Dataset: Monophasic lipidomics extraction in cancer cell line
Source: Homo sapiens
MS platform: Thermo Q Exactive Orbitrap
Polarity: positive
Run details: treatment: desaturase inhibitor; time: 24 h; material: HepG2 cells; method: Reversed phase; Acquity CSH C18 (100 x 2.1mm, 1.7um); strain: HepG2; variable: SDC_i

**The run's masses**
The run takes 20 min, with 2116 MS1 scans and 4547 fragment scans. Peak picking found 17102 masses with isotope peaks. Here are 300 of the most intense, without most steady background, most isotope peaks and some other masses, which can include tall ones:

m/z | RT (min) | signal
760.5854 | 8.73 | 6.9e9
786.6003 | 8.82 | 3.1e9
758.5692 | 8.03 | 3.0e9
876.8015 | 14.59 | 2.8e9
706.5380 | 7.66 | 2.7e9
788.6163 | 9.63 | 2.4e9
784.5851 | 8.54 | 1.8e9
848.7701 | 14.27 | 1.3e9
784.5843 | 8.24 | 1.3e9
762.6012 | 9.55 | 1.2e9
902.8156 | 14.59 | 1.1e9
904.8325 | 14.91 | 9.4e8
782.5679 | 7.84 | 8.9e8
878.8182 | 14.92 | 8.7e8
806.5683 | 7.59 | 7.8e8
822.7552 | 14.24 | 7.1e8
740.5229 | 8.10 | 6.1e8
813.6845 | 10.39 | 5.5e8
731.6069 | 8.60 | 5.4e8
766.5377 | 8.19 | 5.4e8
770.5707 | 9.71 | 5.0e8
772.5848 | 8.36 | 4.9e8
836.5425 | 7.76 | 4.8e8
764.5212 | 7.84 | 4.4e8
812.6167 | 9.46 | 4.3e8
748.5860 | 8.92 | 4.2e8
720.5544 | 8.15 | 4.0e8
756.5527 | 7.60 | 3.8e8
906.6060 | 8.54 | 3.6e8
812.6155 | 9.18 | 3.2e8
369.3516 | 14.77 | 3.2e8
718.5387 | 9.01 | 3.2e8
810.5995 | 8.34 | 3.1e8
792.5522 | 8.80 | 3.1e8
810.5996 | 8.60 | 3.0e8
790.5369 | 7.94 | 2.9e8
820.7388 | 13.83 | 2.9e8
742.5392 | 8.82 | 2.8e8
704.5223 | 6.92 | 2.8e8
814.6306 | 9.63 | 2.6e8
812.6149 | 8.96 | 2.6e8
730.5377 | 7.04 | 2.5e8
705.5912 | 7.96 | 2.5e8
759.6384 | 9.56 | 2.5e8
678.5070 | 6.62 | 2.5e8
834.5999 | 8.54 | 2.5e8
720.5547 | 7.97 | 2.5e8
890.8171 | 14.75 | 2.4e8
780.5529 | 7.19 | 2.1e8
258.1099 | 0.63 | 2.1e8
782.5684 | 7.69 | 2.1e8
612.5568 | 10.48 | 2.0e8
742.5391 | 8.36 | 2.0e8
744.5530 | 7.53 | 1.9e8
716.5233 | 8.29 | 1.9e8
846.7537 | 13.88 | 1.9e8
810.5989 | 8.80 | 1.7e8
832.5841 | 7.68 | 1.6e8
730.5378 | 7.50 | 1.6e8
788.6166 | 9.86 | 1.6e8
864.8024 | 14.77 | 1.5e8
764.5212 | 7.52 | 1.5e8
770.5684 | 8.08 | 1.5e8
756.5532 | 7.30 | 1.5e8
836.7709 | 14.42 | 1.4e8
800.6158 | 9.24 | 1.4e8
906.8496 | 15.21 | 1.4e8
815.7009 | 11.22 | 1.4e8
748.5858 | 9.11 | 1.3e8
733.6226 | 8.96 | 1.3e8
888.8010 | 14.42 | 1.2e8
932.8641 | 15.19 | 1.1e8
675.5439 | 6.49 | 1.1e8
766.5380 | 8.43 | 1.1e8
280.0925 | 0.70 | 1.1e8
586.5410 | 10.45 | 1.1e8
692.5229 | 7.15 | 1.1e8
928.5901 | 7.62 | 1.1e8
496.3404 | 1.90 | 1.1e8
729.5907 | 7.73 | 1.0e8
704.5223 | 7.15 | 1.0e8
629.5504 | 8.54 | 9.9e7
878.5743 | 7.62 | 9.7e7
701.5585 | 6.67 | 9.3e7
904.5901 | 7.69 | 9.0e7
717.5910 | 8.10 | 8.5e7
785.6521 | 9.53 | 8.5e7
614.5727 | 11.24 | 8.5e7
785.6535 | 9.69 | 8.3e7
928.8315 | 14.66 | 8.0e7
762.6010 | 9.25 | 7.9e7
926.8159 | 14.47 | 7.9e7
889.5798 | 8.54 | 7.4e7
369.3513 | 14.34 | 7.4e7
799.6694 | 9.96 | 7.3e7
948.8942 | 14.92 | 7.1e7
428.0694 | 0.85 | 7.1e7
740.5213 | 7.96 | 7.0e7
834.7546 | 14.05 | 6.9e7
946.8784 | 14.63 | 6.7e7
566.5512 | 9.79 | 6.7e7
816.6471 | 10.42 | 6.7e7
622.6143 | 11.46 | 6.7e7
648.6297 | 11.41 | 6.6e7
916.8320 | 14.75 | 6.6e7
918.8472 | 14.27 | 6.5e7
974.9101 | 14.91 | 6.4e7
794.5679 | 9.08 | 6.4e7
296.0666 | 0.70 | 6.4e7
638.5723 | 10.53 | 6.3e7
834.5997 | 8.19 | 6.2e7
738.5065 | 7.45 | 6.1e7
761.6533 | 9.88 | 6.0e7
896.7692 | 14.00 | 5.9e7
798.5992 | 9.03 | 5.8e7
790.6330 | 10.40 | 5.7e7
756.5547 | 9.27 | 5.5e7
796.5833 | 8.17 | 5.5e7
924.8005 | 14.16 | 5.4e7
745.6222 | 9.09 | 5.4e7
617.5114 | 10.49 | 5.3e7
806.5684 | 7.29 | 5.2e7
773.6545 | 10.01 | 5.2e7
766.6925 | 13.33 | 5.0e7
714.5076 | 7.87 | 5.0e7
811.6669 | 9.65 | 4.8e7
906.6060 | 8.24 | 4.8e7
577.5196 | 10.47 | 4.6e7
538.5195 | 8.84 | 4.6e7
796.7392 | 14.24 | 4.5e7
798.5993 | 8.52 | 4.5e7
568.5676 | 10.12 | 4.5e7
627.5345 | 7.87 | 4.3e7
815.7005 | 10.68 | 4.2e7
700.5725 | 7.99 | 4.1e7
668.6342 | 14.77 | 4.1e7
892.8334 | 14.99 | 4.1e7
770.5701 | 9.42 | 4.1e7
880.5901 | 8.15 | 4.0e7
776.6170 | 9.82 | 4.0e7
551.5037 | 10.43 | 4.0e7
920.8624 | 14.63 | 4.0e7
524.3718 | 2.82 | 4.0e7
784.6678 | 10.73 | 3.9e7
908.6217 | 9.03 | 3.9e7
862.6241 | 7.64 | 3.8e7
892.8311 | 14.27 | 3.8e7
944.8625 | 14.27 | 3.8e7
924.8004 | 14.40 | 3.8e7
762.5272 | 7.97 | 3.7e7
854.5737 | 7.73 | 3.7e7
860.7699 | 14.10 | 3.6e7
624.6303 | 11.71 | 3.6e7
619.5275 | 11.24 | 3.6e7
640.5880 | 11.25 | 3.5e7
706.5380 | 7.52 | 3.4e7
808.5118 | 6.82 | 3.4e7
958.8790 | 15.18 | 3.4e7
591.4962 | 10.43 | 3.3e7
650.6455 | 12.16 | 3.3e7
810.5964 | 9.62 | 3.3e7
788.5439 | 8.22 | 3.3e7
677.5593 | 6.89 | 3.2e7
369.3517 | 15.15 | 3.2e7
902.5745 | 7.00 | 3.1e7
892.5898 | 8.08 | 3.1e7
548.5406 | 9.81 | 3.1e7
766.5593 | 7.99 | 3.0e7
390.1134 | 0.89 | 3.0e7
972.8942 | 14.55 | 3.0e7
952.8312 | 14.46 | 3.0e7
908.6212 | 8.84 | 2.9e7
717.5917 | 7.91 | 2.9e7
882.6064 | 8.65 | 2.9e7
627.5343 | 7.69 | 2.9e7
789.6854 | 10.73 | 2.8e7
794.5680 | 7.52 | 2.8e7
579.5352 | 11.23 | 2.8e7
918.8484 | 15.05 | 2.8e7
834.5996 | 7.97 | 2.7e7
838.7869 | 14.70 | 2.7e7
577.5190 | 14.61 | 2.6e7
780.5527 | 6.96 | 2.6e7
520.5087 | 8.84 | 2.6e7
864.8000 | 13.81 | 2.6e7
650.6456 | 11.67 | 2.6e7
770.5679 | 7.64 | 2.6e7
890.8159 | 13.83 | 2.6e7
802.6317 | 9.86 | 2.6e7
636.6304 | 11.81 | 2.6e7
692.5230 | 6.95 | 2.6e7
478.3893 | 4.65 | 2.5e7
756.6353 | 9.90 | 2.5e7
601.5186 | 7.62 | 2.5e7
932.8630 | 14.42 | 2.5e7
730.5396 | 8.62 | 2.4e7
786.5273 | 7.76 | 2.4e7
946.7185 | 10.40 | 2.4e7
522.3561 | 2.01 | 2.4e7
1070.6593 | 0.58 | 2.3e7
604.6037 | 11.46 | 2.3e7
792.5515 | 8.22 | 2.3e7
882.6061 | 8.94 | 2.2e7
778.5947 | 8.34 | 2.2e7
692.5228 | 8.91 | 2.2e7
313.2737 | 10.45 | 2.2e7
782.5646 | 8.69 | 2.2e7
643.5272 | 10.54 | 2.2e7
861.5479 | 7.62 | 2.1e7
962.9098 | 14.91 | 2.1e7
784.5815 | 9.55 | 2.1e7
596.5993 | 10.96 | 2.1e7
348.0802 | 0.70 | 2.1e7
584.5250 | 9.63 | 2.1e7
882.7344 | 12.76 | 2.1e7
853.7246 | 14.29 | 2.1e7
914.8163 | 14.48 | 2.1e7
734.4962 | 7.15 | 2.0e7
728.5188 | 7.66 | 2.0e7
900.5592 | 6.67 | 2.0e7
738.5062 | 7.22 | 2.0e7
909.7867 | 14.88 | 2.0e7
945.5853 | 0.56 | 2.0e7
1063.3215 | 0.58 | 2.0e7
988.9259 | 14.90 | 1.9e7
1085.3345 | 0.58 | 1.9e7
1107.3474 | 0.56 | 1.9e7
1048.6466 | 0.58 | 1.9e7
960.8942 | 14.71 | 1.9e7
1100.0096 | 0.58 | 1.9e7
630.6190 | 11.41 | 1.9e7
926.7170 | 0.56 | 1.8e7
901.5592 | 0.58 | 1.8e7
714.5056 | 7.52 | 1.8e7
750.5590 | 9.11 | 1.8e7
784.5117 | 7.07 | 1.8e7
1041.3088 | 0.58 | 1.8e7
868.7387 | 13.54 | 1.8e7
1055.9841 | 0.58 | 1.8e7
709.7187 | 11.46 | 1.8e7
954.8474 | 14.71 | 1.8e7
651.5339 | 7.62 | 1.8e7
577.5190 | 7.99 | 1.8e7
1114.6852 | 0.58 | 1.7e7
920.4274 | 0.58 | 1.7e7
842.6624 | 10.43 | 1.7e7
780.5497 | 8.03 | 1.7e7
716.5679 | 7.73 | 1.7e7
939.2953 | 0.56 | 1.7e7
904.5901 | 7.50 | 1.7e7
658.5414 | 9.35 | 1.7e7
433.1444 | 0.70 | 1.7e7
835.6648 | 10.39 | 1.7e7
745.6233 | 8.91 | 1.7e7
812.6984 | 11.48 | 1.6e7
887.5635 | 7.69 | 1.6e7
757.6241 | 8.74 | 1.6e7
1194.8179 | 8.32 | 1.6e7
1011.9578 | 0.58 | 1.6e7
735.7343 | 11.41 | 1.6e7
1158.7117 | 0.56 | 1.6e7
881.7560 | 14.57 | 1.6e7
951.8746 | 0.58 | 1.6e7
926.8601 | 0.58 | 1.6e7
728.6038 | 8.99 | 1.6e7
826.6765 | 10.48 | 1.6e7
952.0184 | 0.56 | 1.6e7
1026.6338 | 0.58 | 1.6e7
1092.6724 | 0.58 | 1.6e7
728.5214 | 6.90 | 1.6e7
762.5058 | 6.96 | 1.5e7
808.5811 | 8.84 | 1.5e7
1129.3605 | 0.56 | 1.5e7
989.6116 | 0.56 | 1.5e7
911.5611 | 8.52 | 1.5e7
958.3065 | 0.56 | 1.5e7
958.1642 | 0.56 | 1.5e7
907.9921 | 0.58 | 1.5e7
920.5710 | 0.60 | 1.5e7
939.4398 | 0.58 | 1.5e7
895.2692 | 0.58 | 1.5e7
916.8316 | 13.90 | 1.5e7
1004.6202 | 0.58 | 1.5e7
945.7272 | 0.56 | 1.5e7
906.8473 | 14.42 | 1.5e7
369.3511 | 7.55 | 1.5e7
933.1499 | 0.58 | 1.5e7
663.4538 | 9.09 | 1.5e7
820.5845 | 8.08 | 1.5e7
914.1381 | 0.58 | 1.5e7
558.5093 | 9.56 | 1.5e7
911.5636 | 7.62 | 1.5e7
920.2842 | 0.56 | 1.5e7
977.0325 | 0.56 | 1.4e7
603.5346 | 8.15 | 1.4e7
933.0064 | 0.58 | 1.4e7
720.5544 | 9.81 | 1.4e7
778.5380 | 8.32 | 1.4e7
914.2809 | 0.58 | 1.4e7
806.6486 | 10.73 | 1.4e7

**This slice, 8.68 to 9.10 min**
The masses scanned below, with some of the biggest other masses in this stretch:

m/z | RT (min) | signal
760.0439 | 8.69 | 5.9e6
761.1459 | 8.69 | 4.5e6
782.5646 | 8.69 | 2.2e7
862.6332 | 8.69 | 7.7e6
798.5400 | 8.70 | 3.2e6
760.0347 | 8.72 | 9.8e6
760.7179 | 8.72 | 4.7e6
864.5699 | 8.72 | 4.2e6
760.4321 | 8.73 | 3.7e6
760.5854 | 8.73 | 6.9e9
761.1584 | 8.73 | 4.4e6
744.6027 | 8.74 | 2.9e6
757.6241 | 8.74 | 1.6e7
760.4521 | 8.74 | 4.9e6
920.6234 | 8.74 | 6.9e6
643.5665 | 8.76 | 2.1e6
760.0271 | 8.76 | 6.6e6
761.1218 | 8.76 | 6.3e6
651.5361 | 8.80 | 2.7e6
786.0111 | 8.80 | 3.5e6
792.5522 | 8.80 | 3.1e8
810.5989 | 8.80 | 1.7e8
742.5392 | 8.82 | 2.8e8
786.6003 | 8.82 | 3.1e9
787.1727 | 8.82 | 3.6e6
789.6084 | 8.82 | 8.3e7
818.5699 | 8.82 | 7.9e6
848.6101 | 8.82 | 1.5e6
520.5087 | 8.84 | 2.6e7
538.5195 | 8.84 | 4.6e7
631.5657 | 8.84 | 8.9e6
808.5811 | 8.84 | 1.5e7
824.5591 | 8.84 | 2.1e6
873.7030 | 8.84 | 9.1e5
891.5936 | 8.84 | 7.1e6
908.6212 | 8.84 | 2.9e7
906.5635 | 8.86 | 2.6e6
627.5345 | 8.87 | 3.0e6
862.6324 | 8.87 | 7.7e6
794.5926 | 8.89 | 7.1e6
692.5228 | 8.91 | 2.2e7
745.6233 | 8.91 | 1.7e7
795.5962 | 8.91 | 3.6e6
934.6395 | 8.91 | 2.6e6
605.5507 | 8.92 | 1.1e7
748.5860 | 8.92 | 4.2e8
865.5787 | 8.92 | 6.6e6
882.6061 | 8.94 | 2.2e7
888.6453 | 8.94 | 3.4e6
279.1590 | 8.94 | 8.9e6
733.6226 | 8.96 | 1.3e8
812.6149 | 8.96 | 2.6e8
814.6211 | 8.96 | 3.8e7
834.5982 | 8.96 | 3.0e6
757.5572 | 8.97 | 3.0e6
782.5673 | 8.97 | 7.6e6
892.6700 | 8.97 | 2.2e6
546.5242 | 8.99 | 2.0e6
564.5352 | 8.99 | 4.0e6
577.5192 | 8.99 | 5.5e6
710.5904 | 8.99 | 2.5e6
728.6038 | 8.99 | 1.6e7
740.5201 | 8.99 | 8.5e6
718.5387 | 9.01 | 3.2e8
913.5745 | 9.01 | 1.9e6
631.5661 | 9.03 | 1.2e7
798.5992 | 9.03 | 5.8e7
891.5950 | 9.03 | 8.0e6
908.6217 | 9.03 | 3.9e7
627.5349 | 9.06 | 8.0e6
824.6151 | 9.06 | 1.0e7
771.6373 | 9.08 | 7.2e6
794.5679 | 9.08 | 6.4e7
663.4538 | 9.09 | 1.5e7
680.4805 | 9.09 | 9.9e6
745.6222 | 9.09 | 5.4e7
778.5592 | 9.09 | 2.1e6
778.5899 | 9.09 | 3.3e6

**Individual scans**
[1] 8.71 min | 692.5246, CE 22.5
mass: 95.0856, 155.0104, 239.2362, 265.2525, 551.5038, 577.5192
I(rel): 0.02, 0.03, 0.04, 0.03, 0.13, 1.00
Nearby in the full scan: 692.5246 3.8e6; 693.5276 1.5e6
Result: The ion is C37H75NO8P+. Likely class: Glycerophospholipids.
Peak assignments: m/z 551.5038 C35H67O4+

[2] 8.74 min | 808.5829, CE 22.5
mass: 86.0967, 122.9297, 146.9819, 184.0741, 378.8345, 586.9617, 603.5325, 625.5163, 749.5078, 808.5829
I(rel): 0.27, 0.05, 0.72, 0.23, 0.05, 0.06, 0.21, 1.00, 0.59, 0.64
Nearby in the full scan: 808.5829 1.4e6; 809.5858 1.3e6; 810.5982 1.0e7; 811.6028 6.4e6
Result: Likely formula C44H84NO8P ([M+Na]+, ion C44H84NNaO8P+). Likely class: Glycerophospholipids.
Peak assignments: m/z 86.0967 C5H12N+ | m/z 146.9819 C2H5NaO4P+ | m/z 749.5078 C41H75NaO8P+ (C3H9N lost) | m/z 808.5829 C44H84NNaO8P+ precursor

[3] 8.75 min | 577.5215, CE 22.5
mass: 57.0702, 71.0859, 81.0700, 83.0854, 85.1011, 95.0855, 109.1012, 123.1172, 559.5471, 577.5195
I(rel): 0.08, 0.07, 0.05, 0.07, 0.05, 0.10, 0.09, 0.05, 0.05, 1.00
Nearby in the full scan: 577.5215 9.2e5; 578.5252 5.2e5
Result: Ion formula probably C37H69O4+.
Peak assignments: m/z 57.0702 C4H9+ | m/z 71.0859 C5H11+ | m/z 81.0700 C6H9+ | m/z 83.0854 C6H11+ | m/z 85.1011 C6H13+ | m/z 95.0855 C7H11+ | m/z 109.1012 C8H13+ | m/z 123.1172 C9H15+ | m/z 577.5195 C37H69O4+ precursor

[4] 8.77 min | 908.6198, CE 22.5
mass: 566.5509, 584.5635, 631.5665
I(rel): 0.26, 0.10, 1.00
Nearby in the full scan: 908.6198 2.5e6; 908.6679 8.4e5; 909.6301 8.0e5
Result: The ion is C47H91NO13P+. Likely class: Glycerophospholipids. This scan alone may not settle the call.
Peak assignments: m/z 566.5509 C36H72NO3+ | m/z 584.5635 C36H74NO4+ | m/z 631.5665 C41H75O4+

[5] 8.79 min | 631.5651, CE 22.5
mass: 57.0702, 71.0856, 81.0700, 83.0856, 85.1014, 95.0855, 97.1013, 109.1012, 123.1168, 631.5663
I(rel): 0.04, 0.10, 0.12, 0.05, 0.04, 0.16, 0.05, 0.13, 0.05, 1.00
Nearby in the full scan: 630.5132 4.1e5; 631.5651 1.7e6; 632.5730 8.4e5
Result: Comes out with scan 4, whose fragments include this mass, so it may be a piece broken off in the ion source. From this scan alone: The ion is C41H75O4+. Likely class: Glycerolipids.
Peak assignments: m/z 57.0702 C4H9+ | m/z 71.0856 C5H11+ | m/z 81.0700 C6H9+ | m/z 83.0856 C6H11+ | m/z 85.1014 C6H13+ | m/z 95.0855 C7H11+ | m/z 97.1013 C7H13+ | m/z 109.1012 C8H13+ | m/z 123.1168 C9H15+ | m/z 631.5663 C41H75O4+ precursor

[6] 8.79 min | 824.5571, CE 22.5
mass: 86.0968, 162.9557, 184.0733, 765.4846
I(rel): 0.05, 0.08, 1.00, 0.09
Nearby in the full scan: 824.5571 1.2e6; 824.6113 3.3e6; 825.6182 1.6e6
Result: Likely the lipid PC 36:2 (C44H84NO8P, [M+K]+). This ion alone may not settle the call. The spectrum may be mixed.
Peak assignments: m/z 86.0968 C5H12N+ | m/z 162.9557 C2H5KO4P+ | m/z 765.4846 C41H75KO8P+ (C3H9N lost)

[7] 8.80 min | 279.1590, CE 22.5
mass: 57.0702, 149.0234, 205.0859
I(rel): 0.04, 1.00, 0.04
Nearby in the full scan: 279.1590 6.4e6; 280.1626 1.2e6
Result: Likely formula C16H22O4 ([M+H]+, ion C16H23O4+). Likely class: Benzene and substituted derivatives.
Structure candidates for C16H22O4 [M+H]+, most likely first: Dibutyl phthalate, CCCCOC(=O)c1ccccc1C(=O)OCCCC 44% | Diisobutyl phthalate, CC(C)COC(=O)c1ccccc1C(=O)OCC(C)C 9% | Butyl isobutyl phthalate, CCCCOC(=O)c1ccccc1C(=O)OCC(C)C 7% | Octyl hydrogen phthalate, CCCCCCCCOC(=O)c1ccccc1C(=O)O 6% | none of these 34%
Peak assignments: m/z 149.0234 C8H5O3+

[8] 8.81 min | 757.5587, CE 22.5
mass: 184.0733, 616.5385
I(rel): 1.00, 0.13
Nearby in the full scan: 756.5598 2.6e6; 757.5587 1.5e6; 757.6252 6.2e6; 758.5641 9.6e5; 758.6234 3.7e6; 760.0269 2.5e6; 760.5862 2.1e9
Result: The ion is C42H79NO8P+. Likely class: Glycerophospholipids. What was isolated is the M+1 isotope of that ion. The spectrum may be mixed.

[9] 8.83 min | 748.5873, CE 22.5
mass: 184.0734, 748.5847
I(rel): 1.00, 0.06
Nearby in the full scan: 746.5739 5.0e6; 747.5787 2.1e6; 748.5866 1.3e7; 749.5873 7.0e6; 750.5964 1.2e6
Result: Likely formula C41H82NO8P ([M+H]+, ion C41H83NO8P+). Likely class: Glycerophospholipids.
Peak assignments: m/z 184.0734 C5H15NO4P+ | m/z 748.5847 C41H83NO8P+ precursor

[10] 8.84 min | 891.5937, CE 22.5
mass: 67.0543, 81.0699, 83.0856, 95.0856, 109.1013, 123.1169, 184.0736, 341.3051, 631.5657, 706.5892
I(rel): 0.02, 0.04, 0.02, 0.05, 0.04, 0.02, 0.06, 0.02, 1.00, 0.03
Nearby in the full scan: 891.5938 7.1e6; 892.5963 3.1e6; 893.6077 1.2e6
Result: A weak lead: PI 38:2, C47H87O13P, [M+H]+.
Peak assignments: m/z 95.0856 C7H11+ | m/z 631.5657 C41H75O4+

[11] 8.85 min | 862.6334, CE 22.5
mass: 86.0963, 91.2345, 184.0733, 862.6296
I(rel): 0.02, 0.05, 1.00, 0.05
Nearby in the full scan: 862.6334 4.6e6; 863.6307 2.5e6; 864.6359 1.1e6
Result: Likely formula C50H88NO8P ([M+H]+, ion C50H89NO8P+).
Peak assignments: m/z 184.0733 C5H15NO4P+ | m/z 862.6296 C50H89NO8P+ precursor

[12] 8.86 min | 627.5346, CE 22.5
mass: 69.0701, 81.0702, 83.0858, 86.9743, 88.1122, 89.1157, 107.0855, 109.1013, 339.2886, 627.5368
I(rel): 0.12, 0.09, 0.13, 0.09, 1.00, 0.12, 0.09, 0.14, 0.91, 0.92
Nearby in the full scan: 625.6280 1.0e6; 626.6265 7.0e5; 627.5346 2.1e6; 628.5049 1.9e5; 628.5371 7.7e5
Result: Small ions: 109.1013 C8H13+, 107.0855 C8H11+, 88.1122 C5H14N+, 83.0858 C6H11+, 81.0702 C6H9+, 69.0701 C5H9+.

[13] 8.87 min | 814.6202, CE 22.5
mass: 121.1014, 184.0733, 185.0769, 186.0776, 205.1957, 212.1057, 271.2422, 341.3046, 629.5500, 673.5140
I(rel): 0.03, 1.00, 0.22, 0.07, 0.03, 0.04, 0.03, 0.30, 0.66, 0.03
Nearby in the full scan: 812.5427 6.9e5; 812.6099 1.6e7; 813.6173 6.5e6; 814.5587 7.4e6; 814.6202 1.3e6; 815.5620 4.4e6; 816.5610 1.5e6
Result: A weak lead: PC 38:3, C46H86NO8P, [M+H]+. What was isolated is the M+2 isotope of that ion. The spectrum may be mixed.

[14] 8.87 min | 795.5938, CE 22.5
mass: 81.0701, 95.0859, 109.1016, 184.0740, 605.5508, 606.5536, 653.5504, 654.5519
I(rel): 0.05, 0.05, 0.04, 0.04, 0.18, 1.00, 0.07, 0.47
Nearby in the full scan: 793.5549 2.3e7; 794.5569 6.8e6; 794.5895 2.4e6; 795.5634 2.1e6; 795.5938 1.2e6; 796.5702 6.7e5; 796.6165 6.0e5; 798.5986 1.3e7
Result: The ion is C42H85NO10P+. What was isolated is the M+1 isotope of that ion. The spectrum may be mixed.

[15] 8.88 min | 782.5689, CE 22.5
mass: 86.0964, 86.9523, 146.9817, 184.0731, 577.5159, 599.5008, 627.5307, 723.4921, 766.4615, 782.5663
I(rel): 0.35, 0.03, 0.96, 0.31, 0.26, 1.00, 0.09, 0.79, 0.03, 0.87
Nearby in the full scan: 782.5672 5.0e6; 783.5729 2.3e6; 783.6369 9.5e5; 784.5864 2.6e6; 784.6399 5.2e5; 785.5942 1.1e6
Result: The ion is C42H82NNaO8P+. Likely class: Glycerophospholipids.
Peak assignments: m/z 86.0964 C5H12N+ | m/z 146.9817 C2H5NaO4P+ | m/z 723.4921 C39H73NaO8P+ (C3H9N lost) | m/z 782.5663 C42H82NNaO8P+ precursor

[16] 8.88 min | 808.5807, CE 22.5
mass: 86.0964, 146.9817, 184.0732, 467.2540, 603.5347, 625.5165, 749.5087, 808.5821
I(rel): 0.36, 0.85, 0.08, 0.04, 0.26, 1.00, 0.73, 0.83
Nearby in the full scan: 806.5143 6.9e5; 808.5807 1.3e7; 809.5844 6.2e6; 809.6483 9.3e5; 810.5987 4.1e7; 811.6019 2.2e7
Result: Ion formula probably C44H84NNaO8P+. Likely class: Glycerophospholipids.
Peak assignments: m/z 86.0964 C5H12N+ | m/z 146.9817 C2H5NaO4P+ | m/z 467.2540 C23H41NaO6P+ | m/z 749.5087 C41H75NaO8P+ (C3H9N lost) | m/z 808.5821 C44H84NNaO8P+ precursor

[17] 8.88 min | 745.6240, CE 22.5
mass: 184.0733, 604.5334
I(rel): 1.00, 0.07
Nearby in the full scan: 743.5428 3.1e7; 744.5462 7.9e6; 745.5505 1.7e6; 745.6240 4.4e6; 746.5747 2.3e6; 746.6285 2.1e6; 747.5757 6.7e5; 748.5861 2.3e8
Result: Likely formula C42H85N2O6P ([M+H]+, ion C42H86N2O6P+).
Peak assignments: m/z 184.0733 C5H15NO4P+

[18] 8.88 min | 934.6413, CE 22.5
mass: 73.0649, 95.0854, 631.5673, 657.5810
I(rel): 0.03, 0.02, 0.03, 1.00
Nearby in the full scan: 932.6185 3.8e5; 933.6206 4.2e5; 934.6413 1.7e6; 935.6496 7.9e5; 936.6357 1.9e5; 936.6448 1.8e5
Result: [M+NH4]+ of PI 40:3, C49H89O13P (rule-based lipid annotation).
Peak assignments: m/z 657.5810 C43H77O4+

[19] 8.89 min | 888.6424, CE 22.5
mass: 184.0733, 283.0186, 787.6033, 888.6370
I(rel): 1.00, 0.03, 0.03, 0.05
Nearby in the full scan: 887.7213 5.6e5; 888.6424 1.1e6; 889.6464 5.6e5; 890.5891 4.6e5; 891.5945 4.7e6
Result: Ion formula probably C52H91NO8P+. This scan alone may not settle the call.
Peak assignments: m/z 184.0733 C5H15NO4P+ | m/z 888.6370 C52H91NO8P+ precursor

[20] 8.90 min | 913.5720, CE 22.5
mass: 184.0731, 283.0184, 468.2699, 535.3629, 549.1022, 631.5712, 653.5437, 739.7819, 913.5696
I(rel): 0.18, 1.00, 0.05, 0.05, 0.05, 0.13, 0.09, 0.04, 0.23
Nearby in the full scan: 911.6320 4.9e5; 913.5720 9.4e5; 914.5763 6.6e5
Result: A weak lead: PI 38:2, C47H87O13P, [M+Na]+. This ion alone may not settle the call.
Peak assignments: m/z 283.0184 C6H13NaO9P+ | m/z 913.5696 C47H87NaO13P+ precursor

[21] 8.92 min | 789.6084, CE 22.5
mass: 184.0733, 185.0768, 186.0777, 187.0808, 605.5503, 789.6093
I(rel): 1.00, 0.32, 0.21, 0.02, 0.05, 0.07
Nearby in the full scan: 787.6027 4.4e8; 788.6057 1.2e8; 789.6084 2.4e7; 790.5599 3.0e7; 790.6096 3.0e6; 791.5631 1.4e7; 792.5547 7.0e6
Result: Ion formula probably C43H86N2O8P+. This ion alone may not settle the call.
Peak assignments: m/z 184.0733 C5H15NO4P+ | m/z 789.6093 C43H86N2O8P+ precursor

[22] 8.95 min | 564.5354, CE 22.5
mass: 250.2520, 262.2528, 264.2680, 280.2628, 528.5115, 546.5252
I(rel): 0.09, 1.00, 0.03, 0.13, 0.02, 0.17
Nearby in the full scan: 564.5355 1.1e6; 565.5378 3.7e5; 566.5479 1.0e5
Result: A weak lead: Cer 36:2;O2, C36H69NO3, [M+H]+.
Peak assignments: m/z 250.2520 C17H32N+ | m/z 262.2528 C18H32N+ | m/z 280.2628 C18H34NO+ | m/z 546.5252 C36H68NO2+ (H2O lost)

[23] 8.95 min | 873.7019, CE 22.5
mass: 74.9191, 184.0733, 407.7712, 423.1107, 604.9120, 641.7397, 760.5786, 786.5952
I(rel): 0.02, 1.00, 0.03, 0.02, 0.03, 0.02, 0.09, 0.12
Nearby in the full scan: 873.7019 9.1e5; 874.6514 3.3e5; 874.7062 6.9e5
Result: Ion formula probably C49H98N2O8P+.
Peak assignments: m/z 184.0733 C5H15NO4P+

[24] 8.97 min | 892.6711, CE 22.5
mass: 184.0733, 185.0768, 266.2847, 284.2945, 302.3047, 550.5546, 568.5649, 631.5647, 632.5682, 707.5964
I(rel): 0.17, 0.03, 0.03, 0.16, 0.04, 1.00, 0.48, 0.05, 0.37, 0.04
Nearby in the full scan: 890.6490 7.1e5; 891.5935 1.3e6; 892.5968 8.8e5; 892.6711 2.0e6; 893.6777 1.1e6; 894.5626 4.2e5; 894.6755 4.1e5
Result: A weak lead: Hex2Cer 36:0;O2, C48H93NO13, [M+H]+.
Peak assignments: m/z 284.2945 C18H38NO+ | m/z 302.3047 C18H40NO2+ | m/z 550.5546 C36H72NO2+ | m/z 568.5649 C36H74NO3+

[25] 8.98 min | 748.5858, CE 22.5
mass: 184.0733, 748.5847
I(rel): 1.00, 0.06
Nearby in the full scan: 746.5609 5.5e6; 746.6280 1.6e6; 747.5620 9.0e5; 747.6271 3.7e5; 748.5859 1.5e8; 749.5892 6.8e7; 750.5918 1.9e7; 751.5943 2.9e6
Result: Likely formula C41H82NO8P ([M+H]+, ion C41H83NO8P+). Likely class: Glycerophospholipids.
Peak assignments: m/z 184.0733 C5H15NO4P+ | m/z 748.5847 C41H83NO8P+ precursor

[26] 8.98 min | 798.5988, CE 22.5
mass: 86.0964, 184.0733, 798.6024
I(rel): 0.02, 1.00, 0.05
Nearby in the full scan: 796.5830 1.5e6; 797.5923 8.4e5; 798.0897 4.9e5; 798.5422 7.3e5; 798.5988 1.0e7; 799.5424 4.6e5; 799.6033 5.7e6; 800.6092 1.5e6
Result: Ion formula probably C45H85NO8P+.
Peak assignments: m/z 184.0733 C5H15NO4P+ | m/z 798.6024 C45H85NO8P+ precursor

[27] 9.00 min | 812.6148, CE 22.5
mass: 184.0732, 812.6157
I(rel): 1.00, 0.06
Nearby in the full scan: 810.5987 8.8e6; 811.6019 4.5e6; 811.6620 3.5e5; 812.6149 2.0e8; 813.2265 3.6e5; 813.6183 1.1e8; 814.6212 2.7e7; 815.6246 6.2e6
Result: Likely formula C46H86NO8P ([M+H]+, ion C46H87NO8P+). Likely class: Glycerophospholipids.
Peak assignments: m/z 184.0732 C5H15NO4P+ | m/z 812.6157 C46H87NO8P+ precursor

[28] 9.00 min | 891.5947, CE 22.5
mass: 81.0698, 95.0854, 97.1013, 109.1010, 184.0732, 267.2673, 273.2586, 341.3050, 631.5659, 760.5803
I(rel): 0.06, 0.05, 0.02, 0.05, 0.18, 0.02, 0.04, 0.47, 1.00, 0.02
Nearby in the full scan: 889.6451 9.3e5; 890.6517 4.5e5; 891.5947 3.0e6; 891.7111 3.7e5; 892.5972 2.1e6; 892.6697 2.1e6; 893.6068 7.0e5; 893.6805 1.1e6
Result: Comes out with scan 20, and together they fit one molecule, C47H87O13P, as [M+Na]+ there and [M+H]+ here. A weak lead: PI 38:2, C47H87O13P, [M+H]+.
Peak assignments: m/z 81.0698 C6H9+ | m/z 95.0854 C7H11+ | m/z 109.1010 C8H13+ | m/z 341.3050 C21H41O3+ | m/z 631.5659 C41H75O4+

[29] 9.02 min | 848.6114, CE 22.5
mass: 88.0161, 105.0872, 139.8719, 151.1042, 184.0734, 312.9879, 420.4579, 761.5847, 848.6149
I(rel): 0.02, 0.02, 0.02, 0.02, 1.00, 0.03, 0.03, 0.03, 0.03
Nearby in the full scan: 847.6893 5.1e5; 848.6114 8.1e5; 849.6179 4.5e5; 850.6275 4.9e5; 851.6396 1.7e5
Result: Ion formula probably C49H87NO8P+. This scan alone may not settle the call.
Peak assignments: m/z 184.0734 C5H15NO4P+ | m/z 848.6149 C49H87NO8P+ precursor

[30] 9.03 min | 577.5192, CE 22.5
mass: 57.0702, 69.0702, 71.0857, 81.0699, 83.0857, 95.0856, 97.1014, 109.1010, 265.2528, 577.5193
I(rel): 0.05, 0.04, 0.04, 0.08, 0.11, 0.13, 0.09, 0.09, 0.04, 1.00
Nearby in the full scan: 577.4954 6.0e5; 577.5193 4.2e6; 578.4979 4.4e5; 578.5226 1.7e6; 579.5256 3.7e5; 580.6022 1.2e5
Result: The ion is C37H69O4+. Likely class: Glycerolipids.
Peak assignments: m/z 57.0702 C4H9+ | m/z 69.0702 C5H9+ | m/z 71.0857 C5H11+ | m/z 81.0699 C6H9+ | m/z 83.0857 C6H11+ | m/z 95.0856 C7H11+ | m/z 97.1014 C7H13+ | m/z 109.1010 C8H13+ | m/z 265.2528 C18H33O+ | m/z 577.5193 C37H69O4+ precursor

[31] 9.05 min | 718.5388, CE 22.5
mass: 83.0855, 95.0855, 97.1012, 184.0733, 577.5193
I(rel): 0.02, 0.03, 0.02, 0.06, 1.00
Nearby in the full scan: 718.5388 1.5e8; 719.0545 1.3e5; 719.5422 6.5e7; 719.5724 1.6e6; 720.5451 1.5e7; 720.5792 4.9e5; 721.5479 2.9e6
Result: The ion is C39H77NO8P+. Likely class: Glycerophospholipids.
Peak assignments: m/z 184.0733 C5H15NO4P+ | m/z 577.5193 C37H69O4+

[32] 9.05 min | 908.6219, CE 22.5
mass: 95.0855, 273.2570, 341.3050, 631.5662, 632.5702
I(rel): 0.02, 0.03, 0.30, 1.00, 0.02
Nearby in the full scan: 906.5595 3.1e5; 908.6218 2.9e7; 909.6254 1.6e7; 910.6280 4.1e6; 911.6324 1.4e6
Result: Elutes with scan 20, and together they fit one molecule, C47H87O13P, as [M+Na]+ there and [M+NH4]+ here. Lipid: PI 38:2 (C47H87O13P, [M+NH4]+). Sum composition; the individual chains are not resolved.
Peak assignments: m/z 341.3050 C21H41O3+ | m/z 631.5662 C41H75O4+

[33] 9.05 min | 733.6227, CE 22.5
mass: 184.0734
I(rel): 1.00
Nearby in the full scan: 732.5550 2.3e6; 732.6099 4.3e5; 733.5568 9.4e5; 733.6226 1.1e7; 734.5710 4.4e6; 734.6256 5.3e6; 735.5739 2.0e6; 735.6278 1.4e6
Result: Likely formula C41H85N2O6P ([M+H]+, ion C41H86N2O6P+). Likely class: Sphingolipids.
Peak assignments: m/z 184.0734 C5H15NO4P+

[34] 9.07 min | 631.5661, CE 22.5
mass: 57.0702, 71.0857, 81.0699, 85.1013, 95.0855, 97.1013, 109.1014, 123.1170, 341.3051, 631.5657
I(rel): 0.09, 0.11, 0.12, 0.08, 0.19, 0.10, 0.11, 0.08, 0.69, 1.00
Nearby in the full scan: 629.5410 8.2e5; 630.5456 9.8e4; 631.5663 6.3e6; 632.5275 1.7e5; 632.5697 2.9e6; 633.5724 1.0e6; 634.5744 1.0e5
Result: Elutes with scan 32, whose fragments include this mass, so it may be a piece broken off in the ion source. From this scan alone: Likely formula C41H76O5 ([M+H-H2O]+, ion C41H75O4+). Likely class: Glycerolipids. This scan alone may not settle the call.
Peak assignments: m/z 57.0702 C4H9+ | m/z 71.0857 C5H11+ | m/z 81.0699 C6H9+ | m/z 85.1013 C6H13+ | m/z 95.0855 C7H11+ | m/z 97.1013 C7H13+ | m/z 109.1014 C8H13+ | m/z 123.1170 C9H15+ | m/z 341.3051 C21H41O3+ | m/z 631.5657 C41H75O4+ precursor

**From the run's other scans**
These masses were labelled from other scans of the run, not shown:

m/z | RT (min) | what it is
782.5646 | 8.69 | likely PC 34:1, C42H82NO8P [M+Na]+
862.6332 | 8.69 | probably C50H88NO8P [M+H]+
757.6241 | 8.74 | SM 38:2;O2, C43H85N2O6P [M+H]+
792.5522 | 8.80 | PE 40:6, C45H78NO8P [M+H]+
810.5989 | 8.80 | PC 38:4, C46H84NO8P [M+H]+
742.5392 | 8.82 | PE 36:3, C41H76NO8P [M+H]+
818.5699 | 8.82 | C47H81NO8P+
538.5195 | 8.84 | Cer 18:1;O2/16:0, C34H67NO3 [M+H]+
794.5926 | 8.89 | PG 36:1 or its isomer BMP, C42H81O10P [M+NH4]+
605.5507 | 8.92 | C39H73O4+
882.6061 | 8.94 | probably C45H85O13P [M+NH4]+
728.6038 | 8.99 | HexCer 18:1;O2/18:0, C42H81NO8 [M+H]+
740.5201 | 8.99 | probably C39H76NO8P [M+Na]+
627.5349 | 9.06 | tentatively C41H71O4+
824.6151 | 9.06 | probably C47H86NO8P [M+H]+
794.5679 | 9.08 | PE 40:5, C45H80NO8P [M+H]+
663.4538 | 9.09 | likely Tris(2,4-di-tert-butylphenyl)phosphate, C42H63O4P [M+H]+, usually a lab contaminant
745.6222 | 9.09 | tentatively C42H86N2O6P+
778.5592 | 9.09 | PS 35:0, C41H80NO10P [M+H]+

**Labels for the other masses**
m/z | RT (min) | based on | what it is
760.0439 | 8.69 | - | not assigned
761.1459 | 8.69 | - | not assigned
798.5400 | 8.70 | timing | probably [M+K]+ of the molecule that gives 782.5646 (likely PC 34:1)
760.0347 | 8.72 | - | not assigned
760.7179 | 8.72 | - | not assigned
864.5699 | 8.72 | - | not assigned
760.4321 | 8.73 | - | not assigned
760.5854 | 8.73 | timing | probably [M+H]+ of the molecule that gives 782.5646 (likely PC 34:1)
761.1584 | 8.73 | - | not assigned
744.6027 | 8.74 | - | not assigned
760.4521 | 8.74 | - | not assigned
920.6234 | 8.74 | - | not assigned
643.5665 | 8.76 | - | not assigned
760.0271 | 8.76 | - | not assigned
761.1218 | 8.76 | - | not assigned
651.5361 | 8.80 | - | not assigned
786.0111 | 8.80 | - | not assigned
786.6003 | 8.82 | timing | probably [M+H]+ of the molecule that gives 824.5591 (likely PC 36:2)
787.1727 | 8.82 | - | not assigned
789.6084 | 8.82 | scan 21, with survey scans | probably an isotope peak of 786.6003, and not the ion that its scan alone suggests
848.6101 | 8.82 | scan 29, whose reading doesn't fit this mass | not assigned
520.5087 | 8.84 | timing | probably [M+H-H2O]+ of the molecule that gives 538.5195 (Cer 18:1;O2/16:0)
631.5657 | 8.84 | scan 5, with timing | C41H75O4+, probably an in-source fragment of the molecule that gives 891.5936 (tentatively PI 38:2)
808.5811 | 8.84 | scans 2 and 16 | probably C44H84NO8P [M+Na]+
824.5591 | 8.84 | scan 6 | likely PC 36:2, C44H84NO8P [M+K]+ (the spectrum may be mixed)
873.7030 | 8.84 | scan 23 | tentatively C49H98N2O8P+
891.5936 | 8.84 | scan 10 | tentatively PI 38:2, C47H87O13P [M+H]+
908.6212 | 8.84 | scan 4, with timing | probably [M+NH4]+ of the molecule that gives 891.5936 (tentatively PI 38:2)
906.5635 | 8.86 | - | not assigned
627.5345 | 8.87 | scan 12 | not assigned
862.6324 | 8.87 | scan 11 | probably C50H88NO8P [M+H]+
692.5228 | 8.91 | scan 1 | C37H75NO8P+
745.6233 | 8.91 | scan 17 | probably C42H85N2O6P [M+H]+
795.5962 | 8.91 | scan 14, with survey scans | probably an isotope peak of 794.5926
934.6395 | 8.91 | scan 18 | PI 40:3, C49H89O13P [M+NH4]+
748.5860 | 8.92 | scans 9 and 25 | probably C41H82NO8P [M+H]+
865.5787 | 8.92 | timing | probably [M+H]+ of the molecule that gives 882.6061 (C45H85O13P)
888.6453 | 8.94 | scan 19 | tentatively C52H91NO8P+
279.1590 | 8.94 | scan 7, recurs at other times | probably C16H22O4 [M+H]+ (perhaps background, or a peak's tail)
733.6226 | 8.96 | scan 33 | probably C41H85N2O6P [M+H]+
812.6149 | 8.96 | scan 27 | probably C46H86NO8P [M+H]+
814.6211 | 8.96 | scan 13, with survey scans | probably an isotope peak of 812.6149
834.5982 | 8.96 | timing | probably [M+Na]+ of the molecule that gives 812.6149 (C46H86NO8P)
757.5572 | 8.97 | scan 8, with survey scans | probably an isotope peak of 756.5554
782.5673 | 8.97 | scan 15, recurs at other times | C42H82NNaO8P+ (perhaps background, or a peak's tail)
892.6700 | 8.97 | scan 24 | tentatively Hex2Cer 36:0;O2, C48H93NO13 [M+H]+
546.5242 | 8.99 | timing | probably [M+H-H2O]+ of the molecule that gives 564.5352 (tentatively Cer 36:2;O2)
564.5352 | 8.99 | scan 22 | tentatively Cer 36:2;O2, C36H69NO3 [M+H]+
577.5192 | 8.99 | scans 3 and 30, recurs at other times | tentatively C37H69O4+ (perhaps background, or a peak's tail)
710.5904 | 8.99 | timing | probably [M+H-H2O]+ of the molecule that gives 728.6038 (HexCer 18:1;O2/18:0)
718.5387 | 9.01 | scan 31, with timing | probably [M+H]+ of the molecule that gives 740.5201 (C39H76NO8P)
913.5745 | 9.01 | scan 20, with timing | probably [M+Na]+ of the molecule that gives 908.6217 (PI 38:2)
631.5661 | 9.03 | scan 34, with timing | C41H75O4+, probably an in-source fragment of the molecule that gives 908.6217 (PI 38:2)
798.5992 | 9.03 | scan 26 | tentatively C45H85NO8P+
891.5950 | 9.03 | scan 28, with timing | probably [M+H]+ of the molecule that gives 908.6217 (PI 38:2)
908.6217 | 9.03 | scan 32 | PI 38:2, C47H87O13P [M+NH4]+
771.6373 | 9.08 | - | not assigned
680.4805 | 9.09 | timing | probably [M+NH4]+ of the molecule that gives 663.4538 (likely Tris(2,4-di-tert-butylphenyl)phosphate), usually a lab contaminant
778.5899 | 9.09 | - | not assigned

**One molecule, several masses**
- At 8.69 min, 3 masses probably come from one molecule, likely PC 34:1 (C42H82NO8P): 782.5646 [M+Na]+, 760.5854 [M+H]+ and 798.5400 [M+K]+.
- At 8.84 min, 2 masses probably come from one molecule, likely PC 36:2 (C44H84NO8P): 824.5591 [M+K]+ and 786.6003 [M+H]+.
- At 8.84 min, 2 masses probably come from one molecule, Cer 18:1;O2/16:0 (C34H67NO3): 538.5195 [M+H]+ and 520.5087 [M+H-H2O]+.
- At 8.84 min, 3 masses probably come from one molecule, tentatively PI 38:2 (C47H87O13P): 891.5936 [M+H]+, 908.6212 [M+NH4]+ and 631.5657 fragment.
- At 8.94 min, 2 masses probably come from one molecule, C45H85O13P: 882.6061 [M+NH4]+ and 865.5787 [M+H]+.
- At 8.96 min, 2 masses probably come from one molecule, C46H86NO8P: 812.6149 [M+H]+ and 834.5982 [M+Na]+.
- At 8.99 min, 2 masses probably come from one molecule, HexCer 18:1;O2/18:0 (C42H81NO8): 728.6038 [M+H]+ and 710.5904 [M+H-H2O]+.
- At 8.99 min, 2 masses probably come from one molecule, tentatively Cer 36:2;O2 (C36H69NO3): 564.5352 [M+H]+ and 546.5242 [M+H-H2O]+.
- At 8.99 min, 2 masses probably come from one molecule, C39H76NO8P: 740.5201 [M+Na]+ and 718.5387 [M+H]+.
- At 9.03 min, 4 masses probably come from one molecule, PI 38:2 (C47H87O13P): 908.6217 [M+NH4]+, 891.5950 [M+H]+, 913.5745 [M+Na]+ and 631.5661 fragment.
- At 9.09 min, 2 masses probably come from one molecule, likely Tris(2,4-di-tert-butylphenyl)phosphate (C42H63O4P), usually a lab contaminant: 663.4538 [M+H]+ and 680.4805 [M+NH4]+.